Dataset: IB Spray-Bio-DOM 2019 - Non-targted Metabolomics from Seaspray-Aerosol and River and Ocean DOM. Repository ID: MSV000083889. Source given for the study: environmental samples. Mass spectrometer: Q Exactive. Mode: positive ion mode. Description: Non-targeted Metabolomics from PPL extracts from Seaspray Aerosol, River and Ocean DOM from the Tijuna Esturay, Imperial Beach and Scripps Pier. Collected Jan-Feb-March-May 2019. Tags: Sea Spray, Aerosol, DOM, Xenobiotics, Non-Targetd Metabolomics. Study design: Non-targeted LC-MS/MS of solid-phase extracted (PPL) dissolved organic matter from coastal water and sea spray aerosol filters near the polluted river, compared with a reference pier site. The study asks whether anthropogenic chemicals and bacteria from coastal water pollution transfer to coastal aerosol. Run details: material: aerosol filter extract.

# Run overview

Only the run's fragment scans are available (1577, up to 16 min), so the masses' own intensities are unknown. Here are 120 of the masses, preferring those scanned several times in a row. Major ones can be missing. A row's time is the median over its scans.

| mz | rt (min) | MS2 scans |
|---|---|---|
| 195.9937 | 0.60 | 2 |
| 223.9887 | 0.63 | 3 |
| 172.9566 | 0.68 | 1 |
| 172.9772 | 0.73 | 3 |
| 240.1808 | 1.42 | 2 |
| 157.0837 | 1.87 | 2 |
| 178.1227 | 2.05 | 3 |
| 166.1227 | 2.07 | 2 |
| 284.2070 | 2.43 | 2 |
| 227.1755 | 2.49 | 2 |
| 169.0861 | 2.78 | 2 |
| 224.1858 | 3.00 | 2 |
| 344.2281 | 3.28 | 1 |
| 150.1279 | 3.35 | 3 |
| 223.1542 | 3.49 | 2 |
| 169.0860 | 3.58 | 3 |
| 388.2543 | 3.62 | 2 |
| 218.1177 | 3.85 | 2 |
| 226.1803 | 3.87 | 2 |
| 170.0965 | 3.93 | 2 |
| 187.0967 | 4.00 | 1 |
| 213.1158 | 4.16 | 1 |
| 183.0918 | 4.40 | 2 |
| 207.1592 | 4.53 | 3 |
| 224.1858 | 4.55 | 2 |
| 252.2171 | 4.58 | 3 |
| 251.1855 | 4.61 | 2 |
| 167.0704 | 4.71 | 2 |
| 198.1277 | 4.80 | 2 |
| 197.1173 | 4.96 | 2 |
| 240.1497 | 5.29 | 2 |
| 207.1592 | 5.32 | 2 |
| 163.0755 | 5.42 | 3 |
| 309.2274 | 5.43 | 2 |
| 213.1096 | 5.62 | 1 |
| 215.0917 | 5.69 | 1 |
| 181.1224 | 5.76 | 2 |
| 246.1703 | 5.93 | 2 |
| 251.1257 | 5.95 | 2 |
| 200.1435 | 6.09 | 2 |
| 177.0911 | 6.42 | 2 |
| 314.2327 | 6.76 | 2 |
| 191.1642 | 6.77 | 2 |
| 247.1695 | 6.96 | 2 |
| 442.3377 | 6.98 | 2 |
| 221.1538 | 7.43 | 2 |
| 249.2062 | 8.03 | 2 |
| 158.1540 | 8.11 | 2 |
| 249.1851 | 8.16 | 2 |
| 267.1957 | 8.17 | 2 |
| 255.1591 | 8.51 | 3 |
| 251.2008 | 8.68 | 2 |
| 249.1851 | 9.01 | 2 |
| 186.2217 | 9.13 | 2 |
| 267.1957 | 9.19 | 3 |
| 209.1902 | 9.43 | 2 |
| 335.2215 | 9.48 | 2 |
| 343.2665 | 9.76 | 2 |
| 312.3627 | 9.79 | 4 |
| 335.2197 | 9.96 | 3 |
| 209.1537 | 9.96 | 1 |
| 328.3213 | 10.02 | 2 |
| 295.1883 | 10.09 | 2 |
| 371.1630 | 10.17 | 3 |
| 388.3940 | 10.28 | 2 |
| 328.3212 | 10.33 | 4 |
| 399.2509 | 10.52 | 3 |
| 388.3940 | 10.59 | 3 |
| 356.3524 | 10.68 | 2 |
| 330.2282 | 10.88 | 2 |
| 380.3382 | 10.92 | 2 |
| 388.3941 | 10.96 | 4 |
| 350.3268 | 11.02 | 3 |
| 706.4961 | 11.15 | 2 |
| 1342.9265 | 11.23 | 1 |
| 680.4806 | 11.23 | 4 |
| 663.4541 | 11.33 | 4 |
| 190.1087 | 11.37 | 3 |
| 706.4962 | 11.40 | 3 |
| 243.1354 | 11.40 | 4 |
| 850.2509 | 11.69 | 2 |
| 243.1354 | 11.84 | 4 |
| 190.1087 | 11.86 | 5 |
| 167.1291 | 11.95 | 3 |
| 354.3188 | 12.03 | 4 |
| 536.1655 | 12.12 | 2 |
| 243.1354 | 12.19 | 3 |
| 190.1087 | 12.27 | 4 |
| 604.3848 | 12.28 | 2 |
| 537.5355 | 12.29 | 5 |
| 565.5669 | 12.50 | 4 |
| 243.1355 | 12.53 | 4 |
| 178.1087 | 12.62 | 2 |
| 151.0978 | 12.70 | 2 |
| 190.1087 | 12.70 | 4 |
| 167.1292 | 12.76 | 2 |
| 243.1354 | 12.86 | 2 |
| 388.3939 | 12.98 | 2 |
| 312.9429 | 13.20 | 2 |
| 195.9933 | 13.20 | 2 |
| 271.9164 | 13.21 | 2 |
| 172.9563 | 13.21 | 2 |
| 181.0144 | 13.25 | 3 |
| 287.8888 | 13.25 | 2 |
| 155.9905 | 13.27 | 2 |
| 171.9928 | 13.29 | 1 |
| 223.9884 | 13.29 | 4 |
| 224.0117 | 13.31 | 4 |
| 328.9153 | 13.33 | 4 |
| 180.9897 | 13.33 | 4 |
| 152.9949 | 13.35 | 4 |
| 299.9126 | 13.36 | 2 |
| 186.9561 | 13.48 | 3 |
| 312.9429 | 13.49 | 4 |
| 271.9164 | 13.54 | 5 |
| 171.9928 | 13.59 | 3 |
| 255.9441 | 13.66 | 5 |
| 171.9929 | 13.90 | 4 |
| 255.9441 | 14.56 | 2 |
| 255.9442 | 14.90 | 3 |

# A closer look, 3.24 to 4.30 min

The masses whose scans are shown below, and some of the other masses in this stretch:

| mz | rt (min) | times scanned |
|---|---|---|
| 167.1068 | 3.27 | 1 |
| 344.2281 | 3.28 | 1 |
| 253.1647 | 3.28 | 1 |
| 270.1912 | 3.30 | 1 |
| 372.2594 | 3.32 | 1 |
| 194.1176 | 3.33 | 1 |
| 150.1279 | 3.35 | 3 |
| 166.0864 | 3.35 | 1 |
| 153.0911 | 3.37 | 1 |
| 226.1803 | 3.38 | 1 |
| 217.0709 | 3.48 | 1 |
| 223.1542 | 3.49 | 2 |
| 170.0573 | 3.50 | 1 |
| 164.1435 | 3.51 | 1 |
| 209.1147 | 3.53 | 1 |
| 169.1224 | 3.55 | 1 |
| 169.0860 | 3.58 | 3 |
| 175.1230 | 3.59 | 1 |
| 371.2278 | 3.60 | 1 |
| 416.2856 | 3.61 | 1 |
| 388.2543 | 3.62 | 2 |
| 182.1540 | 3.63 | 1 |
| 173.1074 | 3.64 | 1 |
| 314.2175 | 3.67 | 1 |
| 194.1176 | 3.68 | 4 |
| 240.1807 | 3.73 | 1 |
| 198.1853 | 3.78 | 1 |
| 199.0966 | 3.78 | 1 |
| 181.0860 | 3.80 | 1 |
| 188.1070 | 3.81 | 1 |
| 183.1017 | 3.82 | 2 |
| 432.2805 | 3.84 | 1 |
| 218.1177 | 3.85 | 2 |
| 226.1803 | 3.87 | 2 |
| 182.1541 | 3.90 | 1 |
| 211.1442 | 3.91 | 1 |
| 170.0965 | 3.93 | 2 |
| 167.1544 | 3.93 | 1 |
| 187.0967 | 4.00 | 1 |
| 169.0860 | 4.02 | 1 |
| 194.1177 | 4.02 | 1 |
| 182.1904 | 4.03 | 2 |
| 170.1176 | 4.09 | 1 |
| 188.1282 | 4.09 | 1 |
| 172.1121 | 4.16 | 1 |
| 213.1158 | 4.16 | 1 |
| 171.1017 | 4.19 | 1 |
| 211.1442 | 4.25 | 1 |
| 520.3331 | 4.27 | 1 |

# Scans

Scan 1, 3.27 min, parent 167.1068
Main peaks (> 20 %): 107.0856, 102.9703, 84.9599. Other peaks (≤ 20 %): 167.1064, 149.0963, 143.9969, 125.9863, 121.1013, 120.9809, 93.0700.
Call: Tentative composition C10H15O2+. Much of the strong signal is not assigned to this ion.

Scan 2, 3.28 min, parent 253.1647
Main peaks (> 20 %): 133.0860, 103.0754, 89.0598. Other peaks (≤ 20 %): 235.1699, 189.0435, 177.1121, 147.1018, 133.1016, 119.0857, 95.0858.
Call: Likely 2,5,8,11,14-Pentaoxahexadecan-16-ol, COCCOCCOCCOCCOCCO (C11H24O6, [M+H]+). Likely class: Organooxygen compounds.
Possible structures for C11H24O6 [M+H]+ (probability):
- 2,5,8,11,14-Pentaoxahexadecan-16-ol, COCCOCCOCCOCCOCCO, p=81%
- none of these, p=19%
Peak assignments:
- 89.0598: C4H9O2+ (C7H16O4 lost)
- 95.0858: C7H11+
- 103.0754: C5H11O2+ (C6H14O4 lost)
- 119.0857: C9H11+
- 133.0860: C6H13O3+ (C5H12O3 lost)
- 133.1016: C10H13+
- 147.1018: C7H15O3+ (C4H10O3 lost)
- 177.1121: C8H17O4+ (C3H8O2 lost)

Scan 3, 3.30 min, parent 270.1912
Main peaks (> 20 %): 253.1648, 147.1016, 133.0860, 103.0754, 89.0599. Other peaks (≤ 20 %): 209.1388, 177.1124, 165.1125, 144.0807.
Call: Appears at about the same time as scan 2, and together they fit one molecule, C11H24O6, as [M+H]+ there and [M+NH4]+ here. C11H24O6, seen as [M+NH4]+; assigned to 2,5,8,11,14-Pentaoxahexadecan-16-ol, COCCOCCOCCOCCOCCO. Likely class: Organooxygen compounds.
Possible structures for C11H24O6 [M+NH4]+ (probability):
- 2,5,8,11,14-Pentaoxahexadecan-16-ol, COCCOCCOCCOCCOCCO, p=95%
- none of these, p=5%
Peak assignments:
- 89.0599: C4H9O2+
- 103.0754: C5H11O2+
- 133.0860: C6H13O3+
- 147.1016: C7H15O3+
- 177.1124: C8H17O4+
- 209.1388: C9H21O5+ (C2H7NO lost)
- 253.1648: C11H25O6+ (NH3 lost)

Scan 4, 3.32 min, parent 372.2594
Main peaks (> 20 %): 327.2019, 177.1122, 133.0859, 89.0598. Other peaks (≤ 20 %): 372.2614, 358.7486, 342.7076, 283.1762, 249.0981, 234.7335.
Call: C16H38NO8+; most likely C16H34O8 as [M+NH4]+. No structure assigned. Likely class: Organooxygen compounds.
Possible structures for C16H34O8 [M+NH4]+ (probability):
- CCOCCOCCOCCOCCOCCOCCOCCO, p=20%
- none of these, p=80%
Peak assignments:
- 89.0598: C4H9O2+
- 133.0859: C6H13O3+
- 177.1122: C8H17O4+
- 283.1762: C12H27O7+ (C4H11NO lost)
- 327.2019: C14H31O8+ (C2H7N lost)
- 372.2614: precursor

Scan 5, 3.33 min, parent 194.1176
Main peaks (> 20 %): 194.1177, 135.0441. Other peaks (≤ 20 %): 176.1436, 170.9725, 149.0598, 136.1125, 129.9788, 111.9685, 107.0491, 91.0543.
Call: Ion formula C11H16NO2+; adduct and structure open.
Peak assignments:
- 91.0543: C7H7+ (C4H9NO2 lost)
- 107.0491: C7H7O+ (C4H9NO lost)
- 135.0441: C8H7O2+ (C3H9N lost)
- 149.0598: C9H9O2+ (C2H7N lost)
- 194.1177: precursor

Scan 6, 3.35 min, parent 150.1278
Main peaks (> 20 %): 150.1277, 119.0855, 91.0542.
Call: Ion formula C10H16N+; adduct and structure open. Likely class: Benzene and substituted derivatives.
Peak assignments:
- 91.0542: C7H7+ (C3H9N lost)
- 119.0855: C9H11+ (CH5N lost)
- 150.1277: precursor

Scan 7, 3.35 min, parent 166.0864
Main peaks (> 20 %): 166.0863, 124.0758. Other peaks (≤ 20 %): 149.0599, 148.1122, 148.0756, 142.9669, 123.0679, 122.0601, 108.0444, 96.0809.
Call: Ion formula C9H12NO2+; adduct and structure open.
Peak assignments:
- 108.0444: C6H6NO+ (C3H6O lost)
- 122.0601: C7H8NO+ (C2H4O lost)
- 124.0758: C7H10NO+ (C2H2O lost)
- 148.0756: C9H10NO+ (H2O lost)
- 166.0863: precursor

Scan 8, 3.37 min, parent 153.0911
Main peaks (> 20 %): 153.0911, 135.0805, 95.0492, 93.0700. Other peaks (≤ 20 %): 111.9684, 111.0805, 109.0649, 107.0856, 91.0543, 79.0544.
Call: Ion formula C9H13O2+; adduct and structure open.
Peak assignments:
- 79.0544: C6H7+ (C3H6O2 lost)
- 91.0543: C7H7+ (C2H6O2 lost)
- 93.0700: C7H9+ (C2H4O2 lost)
- 95.0492: C6H7O+ (C3H6O lost)
- 107.0856: C8H11+ (CH2O2 lost)
- 109.0649: C7H9O+ (C2H4O lost)
- 111.0805: C7H11O+ (C2H2O lost)
- 135.0805: C9H11O+ (H2O lost)
- 153.0911: precursor

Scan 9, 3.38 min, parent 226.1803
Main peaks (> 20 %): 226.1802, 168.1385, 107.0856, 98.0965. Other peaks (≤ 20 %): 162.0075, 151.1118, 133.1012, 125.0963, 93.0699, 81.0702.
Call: C13H24NO2+; most likely C13H23NO2 as [M+H]+. No structure assigned.
Peak assignments:
- 81.0702: C6H9+ (C7H15NO2 lost)
- 93.0699: C7H9+ (C6H15NO2 lost)
- 98.0965: C6H12N+ (C7H12O2 lost)
- 107.0856: C8H11+ (C5H13NO2 lost)
- 125.0963: C8H13O+ (C5H11NO lost)
- 133.1012: C10H13+
- 151.1118: C10H15O+ (C3H9NO lost)
- 168.1385: C10H18NO+ (C3H6O lost)
- 226.1802: precursor

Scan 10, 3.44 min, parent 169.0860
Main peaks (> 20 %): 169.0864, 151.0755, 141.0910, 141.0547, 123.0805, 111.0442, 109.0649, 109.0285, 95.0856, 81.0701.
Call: Ion formula C9H13O3+; adduct and structure open.
Peak assignments:
- 81.0701: C6H9+ (C3H4O3 lost)
- 95.0856: C7H11+ (C2H2O3 lost)
- 109.0285: C6H5O2+ (C3H8O lost)
- 109.0649: C7H9O+ (C2H4O2 lost)
- 111.0442: C6H7O2+ (C3H6O lost)
- 123.0805: C8H11O+ (CH2O2 lost)
- 141.0547: C7H9O3+ (C2H4 lost)
- 141.0910: C8H13O2+ (CO lost)
- 151.0755: C9H11O2+ (H2O lost)
- 169.0864: precursor

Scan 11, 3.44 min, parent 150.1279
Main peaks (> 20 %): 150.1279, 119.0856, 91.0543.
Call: Ion formula C10H16N+; adduct and structure open. Likely class: Benzene and substituted derivatives.
Peak assignments:
- 91.0543: C7H7+ (C3H9N lost)
- 119.0856: C9H11+ (CH5N lost)
- 150.1279: precursor

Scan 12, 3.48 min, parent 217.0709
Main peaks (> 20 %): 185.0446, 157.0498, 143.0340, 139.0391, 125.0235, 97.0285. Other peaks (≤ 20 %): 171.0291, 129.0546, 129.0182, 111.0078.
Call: C9H13O6+; most likely C9H12O6 as [M+H]+. No structure assigned.
Peak assignments:
- 97.0285: C5H5O2+ (C4H8O4 lost)
- 111.0078: C5H3O3+ (C4H10O3 lost)
- 125.0235: C6H5O3+ (C3H8O3 lost)
- 129.0182: C5H5O4+ (C4H8O2 lost)
- 129.0546: C6H9O3+ (C3H4O3 lost)
- 139.0391: C7H7O3+ (C2H6O3 lost)
- 143.0340: C6H7O4+ (C3H6O2 lost)
- 157.0498: C7H9O4+ (C2H4O2 lost)
- 171.0291: C7H7O5+ (C2H6O lost)
- 185.0446: C8H9O5+ (CH4O lost)

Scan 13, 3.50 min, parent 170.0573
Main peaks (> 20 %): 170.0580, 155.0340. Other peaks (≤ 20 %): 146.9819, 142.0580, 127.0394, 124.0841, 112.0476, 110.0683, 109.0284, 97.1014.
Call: Small ions: 155.0340 C7H7O4+, 127.0394 C6H7O3+. Formula: undetermined. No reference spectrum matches.

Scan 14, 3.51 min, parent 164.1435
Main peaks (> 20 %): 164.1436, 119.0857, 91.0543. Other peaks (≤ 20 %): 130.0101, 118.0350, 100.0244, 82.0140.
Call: Ion formula C11H18N+; adduct and structure open. Likely class: Benzene and substituted derivatives.
Peak assignments:
- 91.0543: C7H7+ (C4H11N lost)
- 119.0857: C9H11+ (C2H7N lost)
- 164.1436: precursor

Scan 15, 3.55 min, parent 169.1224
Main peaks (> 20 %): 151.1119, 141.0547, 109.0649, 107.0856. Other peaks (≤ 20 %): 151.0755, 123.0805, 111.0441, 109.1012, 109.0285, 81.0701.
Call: C10H17O2+; most likely C10H16O2 as [M+H]+. No structure assigned.
Peak assignments:
- 81.0701: C6H9+ (C4H8O2 lost)
- 107.0856: C8H11+ (C2H6O2 lost)
- 109.0649: C7H9O+ (C3H8O lost)
- 109.1012: C8H13+ (C2H4O2 lost)
- 111.0441: C6H7O2+ (C4H10 lost)
- 123.0805: C8H11O+ (C2H6O lost)
- 151.1119: C10H15O+ (H2O lost)

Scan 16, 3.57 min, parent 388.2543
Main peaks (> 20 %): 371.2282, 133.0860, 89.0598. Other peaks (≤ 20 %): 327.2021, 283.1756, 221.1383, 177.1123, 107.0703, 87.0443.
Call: Tentatively Octaethylene glycol, OCCOCCOCCOCCOCCOCCOCCOCCO (C16H34O9, [M+NH4]+).
Possible structures for C16H34O9 [M+NH4]+ (probability):
- Octaethylene glycol, OCCOCCOCCOCCOCCOCCOCCOCCO, p=60%
- none of these, p=40%
Peak assignments:
- 89.0598: C4H9O2+
- 133.0860: C6H13O3+
- 177.1123: C8H17O4+
- 371.2282: C16H35O9+ (NH3 lost)

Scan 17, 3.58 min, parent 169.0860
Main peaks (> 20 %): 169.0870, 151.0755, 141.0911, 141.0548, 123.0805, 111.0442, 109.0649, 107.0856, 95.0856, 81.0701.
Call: Ion formula C9H13O3+; adduct and structure open.
Possible structures for C9H12O3 [M+H]+ (probability):
- 3-methyl-2-(3-oxobutyl)-2H-furan-5-one, CC(=O)CCC1OC(=O)C=C1C, p=16%
- Epoxyoxophorone, CC1(C)CC(=O)C2OC2(C)C1=O, p=4%
- 2-(3-oxobutyl)cyclopentane-1,3-dione, CC(=O)CCC1C(=O)CCC1=O, p=3%
- CC(=O)CCC1=C(C)COC1=O (in silico), p=3%
- none of these, p=74%
Peak assignments:
- 81.0701: C6H9+ (C3H4O3 lost)
- 95.0856: C7H11+ (C2H2O3 lost)
- 107.0856: C8H11+ (CH2O3 lost)
- 109.0649: C7H9O+ (C2H4O2 lost)
- 111.0442: C6H7O2+ (C3H6O lost)
- 123.0805: C8H11O+ (CH2O2 lost)
- 141.0548: C7H9O3+ (C2H4 lost)
- 141.0911: C8H13O2+ (CO lost)
- 151.0755: C9H11O2+ (H2O lost)
- 169.0870: precursor

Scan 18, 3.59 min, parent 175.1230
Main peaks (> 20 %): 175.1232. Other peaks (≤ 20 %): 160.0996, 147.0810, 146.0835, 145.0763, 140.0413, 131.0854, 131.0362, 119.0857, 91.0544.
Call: Ion formula C11H15N2+; adduct and structure open. This scan alone may not settle the call.

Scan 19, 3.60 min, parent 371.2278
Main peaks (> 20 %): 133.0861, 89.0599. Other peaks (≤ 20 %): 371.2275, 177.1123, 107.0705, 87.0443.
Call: Comes out with scan 16, and the two masses fit one molecule, C16H34O9, as [M+NH4]+ there and [M+H]+ here. That would make the ion C16H35O9+.
Peak assignments:
- 89.0599: C4H9O2+
- 133.0861: C6H13O3+
- 177.1123: C8H17O4+ (C8H18O5 lost)
- 371.2275: precursor

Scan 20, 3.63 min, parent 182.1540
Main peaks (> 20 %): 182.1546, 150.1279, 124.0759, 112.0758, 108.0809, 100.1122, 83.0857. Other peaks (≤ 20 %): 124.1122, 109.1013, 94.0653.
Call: Ion formula C11H20NO+; adduct and structure open.
Peak assignments:
- 83.0857: C6H11+ (C5H9NO lost)
- 94.0653: C6H8N+ (C5H12O lost)
- 100.1122: C6H14N+ (C5H6O lost)
- 108.0809: C7H10N+ (C4H10O lost)
- 109.1013: C8H13+ (C3H7NO lost)
- 112.0758: C6H10NO+ (C5H10 lost)
- 124.0759: C7H10NO+ (C4H10 lost)
- 124.1122: C8H14N+ (C3H6O lost)
- 150.1279: C10H16N+ (CH4O lost)
- 182.1546: precursor

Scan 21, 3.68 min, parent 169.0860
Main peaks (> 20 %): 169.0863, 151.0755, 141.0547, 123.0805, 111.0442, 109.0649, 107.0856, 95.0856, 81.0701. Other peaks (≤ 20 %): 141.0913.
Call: Ion formula C9H13O3+; adduct and structure open.
Possible structures for C9H12O3 [M+H]+ (probability):
- 3-methyl-2-(3-oxobutyl)-2H-furan-5-one, CC(=O)CCC1OC(=O)C=C1C, p=16%
- Epoxyoxophorone, CC1(C)CC(=O)C2OC2(C)C1=O, p=4%
- 2-(3-oxobutyl)cyclopentane-1,3-dione, CC(=O)CCC1C(=O)CCC1=O, p=3%
- CC(=O)CCC1=C(C)COC1=O (in silico), p=3%
- none of these, p=74%
Peak assignments:
- 81.0701: C6H9+ (C3H4O3 lost)
- 95.0856: C7H11+ (C2H2O3 lost)
- 107.0856: C8H11+ (CH2O3 lost)
- 109.0649: C7H9O+ (C2H4O2 lost)
- 111.0442: C6H7O2+ (C3H6O lost)
- 123.0805: C8H11O+ (CH2O2 lost)
- 141.0547: C7H9O3+ (C2H4 lost)
- 141.0913: C8H13O2+ (CO lost)
- 151.0755: C9H11O2+ (H2O lost)
- 169.0863: precursor

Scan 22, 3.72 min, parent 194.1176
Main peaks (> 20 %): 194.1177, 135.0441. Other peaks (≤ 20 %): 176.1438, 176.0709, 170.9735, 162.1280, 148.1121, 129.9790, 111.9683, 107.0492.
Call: Ion formula C11H16NO2+; adduct and structure open.
Peak assignments:
- 107.0492: C7H7O+ (C4H9NO lost)
- 135.0441: C8H7O2+ (C3H9N lost)
- 194.1177: precursor

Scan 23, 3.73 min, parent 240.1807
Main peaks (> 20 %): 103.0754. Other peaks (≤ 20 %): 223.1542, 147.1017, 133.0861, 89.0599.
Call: C10H22O5, seen as [M+NH4]+; assigned to Tetraglyme, COCCOCCOCCOCCOC. Likely class: Organooxygen compounds.
Possible structures for C10H22O5 [M+NH4]+ (probability):
- Tetraglyme, COCCOCCOCCOCCOC, p=97%
- none of these, p=3%
Peak assignments:
- 103.0754: C5H11O2+
- 147.1017: C7H15O3+
- 223.1542: C10H23O5+ (NH3 lost)

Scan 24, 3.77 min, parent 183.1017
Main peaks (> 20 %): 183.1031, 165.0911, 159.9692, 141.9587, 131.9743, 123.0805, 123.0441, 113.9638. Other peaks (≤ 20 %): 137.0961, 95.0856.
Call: C10H15O3+; most likely C10H14O3 as [M+H]+. No structure assigned.

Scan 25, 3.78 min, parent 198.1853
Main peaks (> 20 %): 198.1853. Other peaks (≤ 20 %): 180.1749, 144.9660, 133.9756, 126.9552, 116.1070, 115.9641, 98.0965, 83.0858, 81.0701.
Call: C12H24NO+; most likely C12H23NO as [M+H]+. No structure assigned.
Possible structures for C12H23NO [M+H]+ (probability):
- 2-(cyclohexylamino)cyclohexan-1-ol, OC1CCCCC1NC1CCCCC1, p=32%
- none of these, p=68%
Peak assignments:
- 81.0701: C6H9+ (C6H15NO lost)
- 83.0858: C6H11+ (C6H13NO lost)
- 98.0965: C6H12N+ (C6H12O lost)
- 116.1070: C6H14NO+ (C6H10 lost)
- 180.1749: C12H22N+ (H2O lost)
- 198.1853: precursor

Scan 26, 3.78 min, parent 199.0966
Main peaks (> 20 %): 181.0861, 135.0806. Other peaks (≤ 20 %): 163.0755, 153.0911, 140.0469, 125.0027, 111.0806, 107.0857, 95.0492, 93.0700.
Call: C10H15O4+; most likely C10H14O4 as [M+H]+. No structure assigned.
Peak assignments:
- 93.0700: C7H9+ (C3H6O4 lost)
- 95.0492: C6H7O+ (C4H8O3 lost)
- 107.0857: C8H11+ (C2H4O4 lost)
- 111.0806: C7H11O+ (C3H4O3 lost)
- 135.0806: C9H11O+ (CH2O2 + H2O lost)
- 153.0911: C9H13O2+ (CH2O2 lost)
- 163.0755: C10H11O2+ (2 H2O lost)
- 181.0861: C10H13O3+ (H2O lost)

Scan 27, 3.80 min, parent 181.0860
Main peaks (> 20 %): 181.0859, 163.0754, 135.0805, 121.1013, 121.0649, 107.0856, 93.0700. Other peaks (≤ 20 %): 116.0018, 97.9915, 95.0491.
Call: Elutes with scan 26, and together they fit one molecule, C10H14O4, as [M+H]+ there and [M+H-H2O]+ here. That would make the ion C10H13O3+.
Peak assignments:
- 93.0700: C7H9+ (C3H4O3 lost)
- 95.0491: C6H7O+ (C4H6O2 lost)
- 107.0856: C8H11+ (C2H2O3 lost)
- 121.0649: C8H9O+ (C2H4O2 lost)
- 135.0805: C9H11O+ (CH2O2 lost)
- 163.0754: C10H11O2+ (H2O lost)
- 181.0859: precursor

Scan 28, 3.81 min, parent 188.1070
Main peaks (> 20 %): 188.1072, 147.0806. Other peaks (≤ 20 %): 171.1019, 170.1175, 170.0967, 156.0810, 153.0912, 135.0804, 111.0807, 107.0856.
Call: Tentative composition C12H14NO+.
Peak assignments:
- 107.0856: C8H11+ (C4H3NO lost)
- 111.0807: C7H11O+ (C5H3N lost)
- 135.0804: C9H11O+ (C3H3N lost)
- 147.0806: C10H11O+ (C2H3N lost)
- 156.0810: C11H10N+ (CH4O lost)
- 170.0967: C12H12N+ (H2O lost)
- 188.1072: precursor

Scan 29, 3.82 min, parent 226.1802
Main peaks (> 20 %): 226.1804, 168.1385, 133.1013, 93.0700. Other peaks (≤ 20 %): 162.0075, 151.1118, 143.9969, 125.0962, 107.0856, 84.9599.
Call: C13H24NO2+; most likely C13H23NO2 as [M+H]+. No structure assigned.
Peak assignments:
- 93.0700: C7H9+ (C6H15NO2 lost)
- 107.0856: C8H11+ (C5H13NO2 lost)
- 125.0962: C8H13O+ (C5H11NO lost)
- 133.1013: C10H13+
- 151.1118: C10H15O+ (C3H9NO lost)
- 168.1385: C10H18NO+ (C3H6O lost)
- 226.1804: precursor

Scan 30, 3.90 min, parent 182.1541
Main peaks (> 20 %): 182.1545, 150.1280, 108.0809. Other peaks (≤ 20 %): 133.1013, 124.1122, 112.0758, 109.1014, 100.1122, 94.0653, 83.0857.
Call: Ion formula C11H20NO+; adduct and structure open.
Peak assignments:
- 83.0857: C6H11+ (C5H9NO lost)
- 94.0653: C6H8N+ (C5H12O lost)
- 100.1122: C6H14N+ (C5H6O lost)
- 108.0809: C7H10N+ (C4H10O lost)
- 109.1014: C8H13+ (C3H7NO lost)
- 112.0758: C6H10NO+ (C5H10 lost)
- 124.1122: C8H14N+ (C3H6O lost)
- 133.1013: C10H13+
- 150.1280: C10H16N+ (CH4O lost)
- 182.1545: precursor

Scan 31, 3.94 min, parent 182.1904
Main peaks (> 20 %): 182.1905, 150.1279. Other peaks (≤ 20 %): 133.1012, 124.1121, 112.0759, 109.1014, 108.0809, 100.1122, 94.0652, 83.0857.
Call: C12H24N+; most likely C12H23N as [M+H]+. No structure assigned.

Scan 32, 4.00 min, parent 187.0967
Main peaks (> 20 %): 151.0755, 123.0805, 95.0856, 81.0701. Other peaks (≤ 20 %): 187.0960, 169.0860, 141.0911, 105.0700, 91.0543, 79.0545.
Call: C9H15O4+; most likely C9H14O4 as [M+H]+. No structure assigned.
Peak assignments:
- 79.0545: C6H7+ (C3H8O4 lost)
- 81.0701: C6H9+ (C3H6O4 lost)
- 91.0543: C7H7+
- 95.0856: C7H11+ (C2H4O4 lost)
- 105.0700: C8H9+
- 123.0805: C8H11O+ (CH2O2 + H2O lost)
- 141.0911: C8H13O2+ (CH2O2 lost)
- 151.0755: C9H11O2+ (2 H2O lost)
- 169.0860: C9H13O3+ (H2O lost)
- 187.0960: precursor

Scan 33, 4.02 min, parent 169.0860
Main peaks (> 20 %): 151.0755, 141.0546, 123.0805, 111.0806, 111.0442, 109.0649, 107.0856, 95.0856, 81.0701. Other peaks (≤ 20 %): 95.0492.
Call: Elutes with scan 32, and together they fit one molecule, C9H14O4, as [M+H]+ there and [M+H-H2O]+ here. So this ion is probably C9H13O3+.
Possible structures for C9H12O3 [M+H]+ (probability):
- 3-methyl-2-(3-oxobutyl)-2H-furan-5-one, CC(=O)CCC1OC(=O)C=C1C, p=16%
- Epoxyoxophorone, CC1(C)CC(=O)C2OC2(C)C1=O, p=4%
- 2-(3-oxobutyl)cyclopentane-1,3-dione, CC(=O)CCC1C(=O)CCC1=O, p=3%
- CC(=O)CCC1=C(C)COC1=O (in silico), p=3%
- none of these, p=74%
Peak assignments:
- 81.0701: C6H9+ (C3H4O3 lost)
- 95.0492: C6H7O+ (C3H6O2 lost)
- 95.0856: C7H11+ (C2H2O3 lost)
- 107.0856: C8H11+ (CH2O3 lost)
- 109.0649: C7H9O+ (C2H4O2 lost)
- 111.0442: C6H7O2+ (C3H6O lost)
- 111.0806: C7H11O+ (C2H2O2 lost)
- 123.0805: C8H11O+ (CH2O2 lost)
- 141.0546: C7H9O3+ (C2H4 lost)
- 151.0755: C9H11O2+ (H2O lost)

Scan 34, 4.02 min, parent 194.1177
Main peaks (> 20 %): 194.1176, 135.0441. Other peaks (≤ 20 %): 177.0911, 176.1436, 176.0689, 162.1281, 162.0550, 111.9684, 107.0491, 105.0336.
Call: Ion formula C11H16NO2+; adduct and structure open.
Peak assignments:
- 105.0336: C7H5O+ (C4H11NO lost)
- 107.0491: C7H7O+ (C4H9NO lost)
- 135.0441: C8H7O2+ (C3H9N lost)
- 177.0911: C11H13O2+ (NH3 lost)
- 194.1176: precursor

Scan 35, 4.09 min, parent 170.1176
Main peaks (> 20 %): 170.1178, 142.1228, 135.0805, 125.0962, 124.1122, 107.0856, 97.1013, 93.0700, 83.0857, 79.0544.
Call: Ion formula C9H16NO2+; adduct and structure open.
Peak assignments:
- 79.0544: C6H7+ (C3H9NO2 lost)
- 83.0857: C6H11+ (C3H5NO2 lost)
- 93.0700: C7H9+ (C2H7NO2 lost)
- 97.1013: C7H13+ (C2H3NO2 lost)
- 107.0856: C8H11+ (CH5NO2 lost)
- 124.1122: C8H14N+ (CH2O2 lost)
- 125.0962: C8H13O+ (CH3NO lost)
- 135.0805: C9H11O+ (H2O + NH3 lost)
- 142.1228: C8H16NO+ (CO lost)
- 170.1178: precursor

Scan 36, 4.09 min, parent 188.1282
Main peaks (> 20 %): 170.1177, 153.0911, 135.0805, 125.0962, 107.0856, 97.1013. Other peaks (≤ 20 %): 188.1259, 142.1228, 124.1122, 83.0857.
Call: Tentatively 9-amino-9-oxononanoic acid, NC(=O)CCCCCCCC(=O)O (C9H17NO3, [M+H]+). Likely class: Fatty Acyls.
Possible structures for C9H17NO3 [M+H]+ (probability):
- 9-amino-9-oxononanoic acid, NC(=O)CCCCCCCC(=O)O, p=53%
- 8-amino-7-oxononanoic acid, CC(N)C(=O)CCCCCC(=O)O, p=7%
- 8-amino-2-methyl-8-oxooctanoic acid, CC(CCCCCC(N)=O)C(=O)O, p=5%
- none of these, p=35%
Peak assignments:
- 83.0857: C6H11+ (C3H7NO3 lost)
- 97.1013: C7H13+ (C2H5NO3 lost)
- 107.0856: C8H11+
- 124.1122: C8H14N+ (CH2O2 + H2O lost)
- 125.0962: C8H13O+ (CH5NO2 lost)
- 135.0805: C9H11O+ (2 H2O + NH3 lost)
- 142.1228: C8H16NO+ (CH2O2 lost)
- 153.0911: C9H13O2+ (H2O + NH3 lost)
- 170.1177: C9H16NO2+ (H2O lost)

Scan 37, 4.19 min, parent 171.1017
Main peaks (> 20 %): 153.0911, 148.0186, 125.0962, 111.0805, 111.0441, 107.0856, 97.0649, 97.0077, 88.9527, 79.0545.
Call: Ion formula C9H15O3+; adduct and structure open.
Peak assignments:
- 79.0545: C6H7+ (C3H8O3 lost)
- 97.0649: C6H9O+ (C3H6O2 lost)
- 107.0856: C8H11+ (CH2O2 + H2O lost)
- 111.0441: C6H7O2+ (C3H8O lost)
- 111.0805: C7H11O+ (C2H4O2 lost)
- 125.0962: C8H13O+ (CH2O2 lost)
- 153.0911: C9H13O2+ (H2O lost)

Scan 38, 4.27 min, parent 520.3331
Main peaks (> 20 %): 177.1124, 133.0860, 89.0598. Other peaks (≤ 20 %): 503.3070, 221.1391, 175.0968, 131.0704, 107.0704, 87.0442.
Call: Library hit: undecaethylene glycol; C22H46O12; [M+NH4]+; OCCOCCOCCOCCOCCOCCOCCOCCOCCOCCOCCO. Class: Organic oxygen compounds > Organooxygen compounds.
Peak assignments:
- 87.0442: C4H7O2+
- 89.0598: C4H9O2+
- 131.0704: C6H11O3+
- 133.0860: C6H13O3+
- 175.0968: C8H15O4+
- 177.1124: C8H17O4+
- 221.1391: C10H21O5+
- 503.3070: C22H47O12+ (NH3 lost)

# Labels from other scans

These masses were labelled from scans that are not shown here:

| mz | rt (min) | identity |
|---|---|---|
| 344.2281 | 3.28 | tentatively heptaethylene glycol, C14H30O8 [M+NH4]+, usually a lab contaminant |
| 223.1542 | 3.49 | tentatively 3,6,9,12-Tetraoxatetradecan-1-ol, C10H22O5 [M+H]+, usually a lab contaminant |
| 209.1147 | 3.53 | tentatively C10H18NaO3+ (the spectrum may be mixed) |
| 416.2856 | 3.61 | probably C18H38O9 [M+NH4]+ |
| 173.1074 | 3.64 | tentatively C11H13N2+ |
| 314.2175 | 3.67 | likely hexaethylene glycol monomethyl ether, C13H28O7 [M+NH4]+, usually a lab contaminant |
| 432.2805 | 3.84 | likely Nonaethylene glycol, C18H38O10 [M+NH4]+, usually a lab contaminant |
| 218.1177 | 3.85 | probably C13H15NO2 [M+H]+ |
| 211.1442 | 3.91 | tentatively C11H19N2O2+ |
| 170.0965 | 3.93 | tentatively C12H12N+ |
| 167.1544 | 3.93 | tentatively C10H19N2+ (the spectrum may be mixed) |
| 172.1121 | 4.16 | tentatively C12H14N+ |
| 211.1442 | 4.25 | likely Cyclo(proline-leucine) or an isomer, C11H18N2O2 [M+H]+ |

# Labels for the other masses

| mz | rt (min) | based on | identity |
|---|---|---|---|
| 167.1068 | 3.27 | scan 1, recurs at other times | tentatively C10H15O2+ (the spectrum may be mixed) (perhaps background, or a peak's tail) |
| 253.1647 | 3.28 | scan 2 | likely 2,5,8,11,14-Pentaoxahexadecan-16-ol, C11H24O6 [M+H]+, usually a lab contaminant |
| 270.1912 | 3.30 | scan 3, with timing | probably [M+NH4]+ of the molecule that gives 253.1647 (likely 2,5,8,11,14-Pentaoxahexadecan-16-ol), usually a lab contaminant |
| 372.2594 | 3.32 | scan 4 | probably C16H34O8 [M+NH4]+ |
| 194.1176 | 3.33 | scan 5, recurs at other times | C11H16NO2+ (perhaps background, or a peak's tail) |
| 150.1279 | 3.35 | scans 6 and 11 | C10H16N+ |
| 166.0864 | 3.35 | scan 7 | C9H12NO2+ |
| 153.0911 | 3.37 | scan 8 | C9H13O2+ |
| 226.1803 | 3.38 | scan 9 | probably C13H23NO2 [M+H]+ |
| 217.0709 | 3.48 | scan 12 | probably C9H12O6 [M+H]+ |
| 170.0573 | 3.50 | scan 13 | unassigned |
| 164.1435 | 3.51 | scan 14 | C11H18N+ |
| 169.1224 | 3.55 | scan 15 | probably C10H16O2 [M+H]+ |
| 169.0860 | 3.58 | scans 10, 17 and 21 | C9H13O3+ |
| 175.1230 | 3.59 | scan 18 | probably C11H15N2+ |
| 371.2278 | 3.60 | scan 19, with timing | probably [M+H]+ of the molecule that gives 388.2543 (tentatively Octaethylene glycol), usually a lab contaminant |
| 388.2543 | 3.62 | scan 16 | tentatively Octaethylene glycol, C16H34O9 [M+NH4]+, usually a lab contaminant |
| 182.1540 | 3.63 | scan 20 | C11H20NO+ |
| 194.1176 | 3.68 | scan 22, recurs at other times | C11H16NO2+ (perhaps background, or a peak's tail) |
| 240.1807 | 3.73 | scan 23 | Tetraglyme, C10H22O5 [M+NH4]+, usually a lab contaminant |
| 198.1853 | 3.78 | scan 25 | probably C12H23NO [M+H]+ |
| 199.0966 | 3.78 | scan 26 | probably C10H14O4 [M+H]+ |
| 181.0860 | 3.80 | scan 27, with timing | probably [M+H-H2O]+ of the molecule that gives 199.0966 (C10H14O4) |
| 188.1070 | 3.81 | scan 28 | tentatively C12H14NO+ |
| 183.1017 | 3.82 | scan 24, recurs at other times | probably C10H14O3 [M+H]+ (perhaps background, or a peak's tail) |
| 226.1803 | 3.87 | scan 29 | probably C13H23NO2 [M+H]+ |
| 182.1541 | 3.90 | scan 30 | C11H20NO+ |
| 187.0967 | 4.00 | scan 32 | probably C9H14O4 [M+H]+ |
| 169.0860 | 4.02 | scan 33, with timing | probably [M+H-H2O]+ of the molecule that gives 187.0967 (C9H14O4) |
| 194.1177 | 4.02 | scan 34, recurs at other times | C11H16NO2+ (perhaps background, or a peak's tail) |
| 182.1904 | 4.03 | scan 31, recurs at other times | probably C12H23N [M+H]+ (perhaps background, or a peak's tail) |
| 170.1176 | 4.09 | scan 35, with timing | probably [M+H-H2O]+ of the molecule that gives 188.1282 (tentatively 9-amino-9-oxononanoic acid) |
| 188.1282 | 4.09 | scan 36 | tentatively 9-amino-9-oxononanoic acid, C9H17NO3 [M+H]+ |
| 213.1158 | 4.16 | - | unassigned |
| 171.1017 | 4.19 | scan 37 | C9H15O3+ |
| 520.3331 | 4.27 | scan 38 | putatively undecaethylene glycol, C22H46O12 [M+NH4]+, usually a lab contaminant |

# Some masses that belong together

- At 3.28 min, 2 masses probably come from one molecule, likely 2,5,8,11,14-Pentaoxahexadecan-16-ol (C11H24O6), usually a lab contaminant: 253.1647 [M+H]+ and 270.1912 [M+NH4]+.
- At 3.62 min, 2 masses probably come from one molecule, tentatively Octaethylene glycol (C16H34O9), usually a lab contaminant: 388.2543 [M+NH4]+ and 371.2278 [M+H]+.
- At 3.78 min, 2 masses probably come from one molecule, C10H14O4: 199.0966 [M+H]+ and 181.0860 [M+H-H2O]+.
- At 4.00 min, 2 masses probably come from one molecule, C9H14O4: 187.0967 [M+H]+ and 169.0860 [M+H-H2O]+.
- At 4.09 min, 2 masses probably come from one molecule, tentatively 9-amino-9-oxononanoic acid (C9H17NO3): 188.1282 [M+H]+ and 170.1176 [M+H-H2O]+.